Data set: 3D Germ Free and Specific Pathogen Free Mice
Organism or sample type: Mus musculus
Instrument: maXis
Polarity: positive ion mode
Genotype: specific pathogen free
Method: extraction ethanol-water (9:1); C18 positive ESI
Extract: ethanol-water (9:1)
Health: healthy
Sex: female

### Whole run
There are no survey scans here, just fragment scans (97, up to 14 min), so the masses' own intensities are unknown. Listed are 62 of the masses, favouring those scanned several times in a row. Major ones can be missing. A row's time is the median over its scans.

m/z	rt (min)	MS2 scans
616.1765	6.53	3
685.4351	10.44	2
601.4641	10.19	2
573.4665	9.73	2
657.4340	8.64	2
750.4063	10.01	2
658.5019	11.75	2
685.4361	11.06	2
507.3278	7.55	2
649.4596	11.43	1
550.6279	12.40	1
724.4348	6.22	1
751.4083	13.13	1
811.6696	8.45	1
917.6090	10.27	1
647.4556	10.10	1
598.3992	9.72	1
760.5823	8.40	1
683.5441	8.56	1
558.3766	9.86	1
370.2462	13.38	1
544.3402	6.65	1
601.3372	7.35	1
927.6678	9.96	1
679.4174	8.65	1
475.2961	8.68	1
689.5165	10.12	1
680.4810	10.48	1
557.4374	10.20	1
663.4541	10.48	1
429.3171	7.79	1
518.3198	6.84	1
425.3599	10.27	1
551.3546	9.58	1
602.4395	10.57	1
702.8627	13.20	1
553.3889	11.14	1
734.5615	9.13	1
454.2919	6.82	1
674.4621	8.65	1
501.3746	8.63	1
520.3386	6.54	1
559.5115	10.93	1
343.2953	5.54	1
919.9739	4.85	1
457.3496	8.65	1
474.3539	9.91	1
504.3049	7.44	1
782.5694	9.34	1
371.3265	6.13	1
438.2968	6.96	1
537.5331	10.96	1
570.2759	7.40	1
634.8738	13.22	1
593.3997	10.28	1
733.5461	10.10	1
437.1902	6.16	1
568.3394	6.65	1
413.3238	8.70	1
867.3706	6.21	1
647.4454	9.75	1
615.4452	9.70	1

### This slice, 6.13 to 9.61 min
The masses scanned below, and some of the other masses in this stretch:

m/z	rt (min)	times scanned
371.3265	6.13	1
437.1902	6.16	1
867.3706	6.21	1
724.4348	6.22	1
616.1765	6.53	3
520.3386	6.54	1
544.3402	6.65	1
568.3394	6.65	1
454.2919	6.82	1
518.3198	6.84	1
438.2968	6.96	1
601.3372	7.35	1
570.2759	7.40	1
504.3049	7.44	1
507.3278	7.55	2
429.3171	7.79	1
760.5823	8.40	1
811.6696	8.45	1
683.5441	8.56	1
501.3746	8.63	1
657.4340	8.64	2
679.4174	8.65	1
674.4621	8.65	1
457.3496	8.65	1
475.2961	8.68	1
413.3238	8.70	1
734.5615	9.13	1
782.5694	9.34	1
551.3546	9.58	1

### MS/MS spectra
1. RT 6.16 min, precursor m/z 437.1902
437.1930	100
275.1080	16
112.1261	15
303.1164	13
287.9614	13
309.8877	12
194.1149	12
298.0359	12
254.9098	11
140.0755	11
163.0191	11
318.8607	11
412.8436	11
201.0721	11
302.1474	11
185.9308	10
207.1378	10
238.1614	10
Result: Tentative composition C24H30NaO6+. A better scan would help confirm this.

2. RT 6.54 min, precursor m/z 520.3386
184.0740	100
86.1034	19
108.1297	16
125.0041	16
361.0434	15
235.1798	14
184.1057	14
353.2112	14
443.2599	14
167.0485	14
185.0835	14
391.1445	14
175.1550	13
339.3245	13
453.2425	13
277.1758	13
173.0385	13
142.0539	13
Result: Likely formula C26H50NO7P ([M+H]+, ion C26H51NO7P+).

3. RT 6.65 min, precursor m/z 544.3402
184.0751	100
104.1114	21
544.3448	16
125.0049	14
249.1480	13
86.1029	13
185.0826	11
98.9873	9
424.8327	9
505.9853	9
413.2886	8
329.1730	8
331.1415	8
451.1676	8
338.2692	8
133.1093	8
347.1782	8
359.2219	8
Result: A weak lead: LPC 20:4, C28H50NO7P, [M+H]+. (p = 0.63).
Fragment ions: 184.0751: C12H10NO+; 185.0826: C12H11NO+•; 249.1480: C15H21O3+; 329.1730: C13H30O7P+; 338.2692: C20H36NO3+; 544.3448: C28H51NO7P+ (precursor)

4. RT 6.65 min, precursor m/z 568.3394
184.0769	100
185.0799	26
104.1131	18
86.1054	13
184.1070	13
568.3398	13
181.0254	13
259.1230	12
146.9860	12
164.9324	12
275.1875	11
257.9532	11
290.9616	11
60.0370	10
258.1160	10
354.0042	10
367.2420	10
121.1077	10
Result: The ion is C30H51NO7P+.

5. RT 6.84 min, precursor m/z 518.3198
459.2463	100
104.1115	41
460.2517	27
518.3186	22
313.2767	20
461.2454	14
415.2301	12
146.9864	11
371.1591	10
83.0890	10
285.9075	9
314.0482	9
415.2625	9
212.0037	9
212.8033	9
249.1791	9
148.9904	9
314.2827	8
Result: Likely the lipid LPC 16:0 (C24H50NO7P, [M+Na]+). (p = 0.72).
Fragment ions: 313.2767: C22H35N+•; 415.2625: C22H40O5P+; 459.2463: C21H41NaO7P+; 518.3186: C24H50NNaO7P+ (precursor)

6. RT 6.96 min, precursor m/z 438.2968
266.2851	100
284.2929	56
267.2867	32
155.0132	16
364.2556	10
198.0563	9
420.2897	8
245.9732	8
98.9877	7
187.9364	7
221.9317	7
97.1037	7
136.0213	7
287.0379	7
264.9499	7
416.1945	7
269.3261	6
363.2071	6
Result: Likely the lipid LPE O-16:1 (C21H44NO6P, [M+H]+).

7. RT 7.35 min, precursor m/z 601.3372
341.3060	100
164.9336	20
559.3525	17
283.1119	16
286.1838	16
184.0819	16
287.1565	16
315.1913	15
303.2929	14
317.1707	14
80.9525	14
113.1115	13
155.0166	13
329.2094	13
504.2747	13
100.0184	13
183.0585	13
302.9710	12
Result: Tentative composition C27H54O12P+. A better scan would help confirm this.

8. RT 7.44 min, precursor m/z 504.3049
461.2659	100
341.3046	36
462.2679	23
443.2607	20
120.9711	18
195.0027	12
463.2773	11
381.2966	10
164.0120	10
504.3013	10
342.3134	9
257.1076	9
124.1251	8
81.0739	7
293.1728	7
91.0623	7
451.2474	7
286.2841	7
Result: Likely the lipid LPE 18:0 (C23H48NO7P, [M+Na]+). (p = 0.75).
Fragment ions: 195.0027: C3H9NaO6P+; 341.3046: C21H41O3+; 381.2966: C21H42NaO4+; 461.2659: C21H43NaO7P+; 463.2773: C21H45NaO7P+; 504.3013: C23H48NNaO7P+ (precursor)

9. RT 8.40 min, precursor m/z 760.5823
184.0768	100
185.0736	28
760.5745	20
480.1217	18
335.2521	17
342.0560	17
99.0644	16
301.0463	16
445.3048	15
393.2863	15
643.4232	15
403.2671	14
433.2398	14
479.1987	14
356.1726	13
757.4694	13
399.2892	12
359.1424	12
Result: Likely the lipid PC 34:1 (C42H82NO8P, [M+H]+).

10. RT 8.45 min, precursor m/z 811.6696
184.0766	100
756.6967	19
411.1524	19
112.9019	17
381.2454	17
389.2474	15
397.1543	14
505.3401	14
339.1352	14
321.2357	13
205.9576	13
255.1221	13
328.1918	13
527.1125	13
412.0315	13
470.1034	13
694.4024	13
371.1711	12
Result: Tentative composition C47H92N2O6P+. A better scan would help confirm this.

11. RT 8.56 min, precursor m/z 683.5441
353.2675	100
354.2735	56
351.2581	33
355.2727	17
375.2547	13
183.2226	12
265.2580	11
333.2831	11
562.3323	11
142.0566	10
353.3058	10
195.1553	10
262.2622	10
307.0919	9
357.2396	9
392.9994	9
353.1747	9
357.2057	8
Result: Tentative composition C38H76NaO8+. A better scan would help confirm this. (p = 0.76).
Fragment ions: 353.3058: C22H41O3+

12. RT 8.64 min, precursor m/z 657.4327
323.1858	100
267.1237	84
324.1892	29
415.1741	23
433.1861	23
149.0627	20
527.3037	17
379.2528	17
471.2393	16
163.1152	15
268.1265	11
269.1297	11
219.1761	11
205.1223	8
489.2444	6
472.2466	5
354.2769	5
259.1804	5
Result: Tentatively CC(C)(C)c1cc(CCC(=O)OCC(CO)(CO)COC(=O)CCc2cc(C(C)(C)C)c(O)c(C(C)(C)C)c2)cc(C(C)(C)C)c1O (C39H60O8, [M+H]+). (p = 0.62). Likely class: Benzene and substituted derivatives.
Fragment ions: 205.1223: C13H17O2+; 267.1237: C14H19O5+; 323.1858: C18H27O5+; 415.1741: C23H27O7+; 433.1861: C23H29O8+; 471.2393: C27H35O7+
Chance of each structure for C39H60O8 [M+H]+: CC(C)(C)c1cc(CCC(=O)OCC(CO)(CO)COC(=O)CCc2cc(C(C)(C)C)c(O)c(C(C)(C)C)c2)cc(C(C)(C)C)c1O, p=0.62; CC(C)(C)c1cc(CCC(=O)OCC(C)(COC(=O)CCc2cc(C(C)(C)C)c(O)c(C(C)(C)C)c2)C(O)O)cc(C(C)(C)C)c1O, p=0.07; something else, p=0.31

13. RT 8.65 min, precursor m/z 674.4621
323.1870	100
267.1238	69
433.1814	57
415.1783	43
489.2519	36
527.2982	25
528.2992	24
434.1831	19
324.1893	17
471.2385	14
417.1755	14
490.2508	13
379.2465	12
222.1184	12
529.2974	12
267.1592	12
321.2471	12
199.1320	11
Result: Comes out with scan 12, and together they fit one molecule, C39H60O8, as [M+H]+ there and [M+NH4]+ here. That would make the ion C39H64NO8+.

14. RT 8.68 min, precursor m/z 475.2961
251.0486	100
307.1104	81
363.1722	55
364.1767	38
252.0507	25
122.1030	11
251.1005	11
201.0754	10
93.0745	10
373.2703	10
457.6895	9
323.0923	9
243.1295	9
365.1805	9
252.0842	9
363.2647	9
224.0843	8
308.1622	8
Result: Likely formula C28H43O4P ([M+H]+, ion C28H44O4P+).

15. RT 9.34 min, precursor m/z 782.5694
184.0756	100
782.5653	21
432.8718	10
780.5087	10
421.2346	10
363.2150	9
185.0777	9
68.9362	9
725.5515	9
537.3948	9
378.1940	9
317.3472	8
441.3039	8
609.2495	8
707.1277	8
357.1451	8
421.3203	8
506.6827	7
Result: Likely formula C44H80NO8P ([M+H]+, ion C44H81NO8P+). (p = 0.82).
Fragment ions: 184.0756: C12H10NO+; 357.1451: C17H26O6P+; 363.2150: C21H31O5+; 421.2346: C20H38O7P+; 725.5515: C42H78O7P+; 782.5653: C44H81NO8P+ (precursor)

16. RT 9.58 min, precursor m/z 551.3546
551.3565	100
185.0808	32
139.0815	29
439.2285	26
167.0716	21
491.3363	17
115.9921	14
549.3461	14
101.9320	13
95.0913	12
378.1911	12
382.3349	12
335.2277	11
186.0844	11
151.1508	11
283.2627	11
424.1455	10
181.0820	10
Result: The ion is C29H52NaO8+. A better scan would help confirm this.

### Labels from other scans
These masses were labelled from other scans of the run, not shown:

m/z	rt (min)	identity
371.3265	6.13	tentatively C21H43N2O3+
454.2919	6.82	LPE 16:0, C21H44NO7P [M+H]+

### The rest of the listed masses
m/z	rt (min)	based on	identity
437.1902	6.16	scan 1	tentatively C24H30NaO6+
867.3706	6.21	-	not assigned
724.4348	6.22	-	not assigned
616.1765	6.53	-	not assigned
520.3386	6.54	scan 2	probably C26H50NO7P [M+H]+
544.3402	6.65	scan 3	tentatively LPC 20:4, C28H50NO7P [M+H]+
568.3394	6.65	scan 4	probably C30H51NO7P+
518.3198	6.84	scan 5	likely LPC 16:0, C24H50NO7P [M+Na]+
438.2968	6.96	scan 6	likely LPE O-16:1, C21H44NO6P [M+H]+
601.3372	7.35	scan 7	tentatively C27H54O12P+
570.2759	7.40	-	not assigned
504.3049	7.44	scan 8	likely LPE 18:0, C23H48NO7P [M+Na]+
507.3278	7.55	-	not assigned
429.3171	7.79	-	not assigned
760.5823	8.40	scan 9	likely PC 34:1, C42H82NO8P [M+H]+
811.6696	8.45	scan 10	tentatively C47H92N2O6P+
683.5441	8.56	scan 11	tentatively C38H76NaO8+
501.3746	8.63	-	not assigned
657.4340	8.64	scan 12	tentatively CC(C)(C)c1cc(CCC(=O)OCC(CO)(CO)COC(=O)CCc2cc(C(C)(C)C)c(O)c(C(C)(C)C)c2)cc(C(C)(C)C)c1O, C39H60O8 [M+H]+, usually a lab contaminant
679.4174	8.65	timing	probably [M+Na]+ of the molecule that gives 657.4340 (C39H60O8), usually a lab contaminant
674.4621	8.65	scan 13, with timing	probably [M+NH4]+ of the molecule that gives 657.4340 (C39H60O8), usually a lab contaminant
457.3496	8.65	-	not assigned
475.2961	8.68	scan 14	probably C28H43O4P [M+H]+
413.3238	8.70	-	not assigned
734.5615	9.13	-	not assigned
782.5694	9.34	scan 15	probably C44H80NO8P [M+H]+
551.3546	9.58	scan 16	probably C29H52NaO8+

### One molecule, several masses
- At 8.64 min, 3 masses probably come from one molecule, tentatively CC(C)(C)c1cc(CCC(=O)OCC(CO)(CO)COC(=O)CCc2cc(C(C)(C)C)c(O)c(C(C)(C)C)c2)cc(C(C)(C)C)c1O (C39H60O8), usually a lab contaminant: 657.4340 [M+H]+, 679.4174 [M+Na]+ and 674.4621 [M+NH4]+.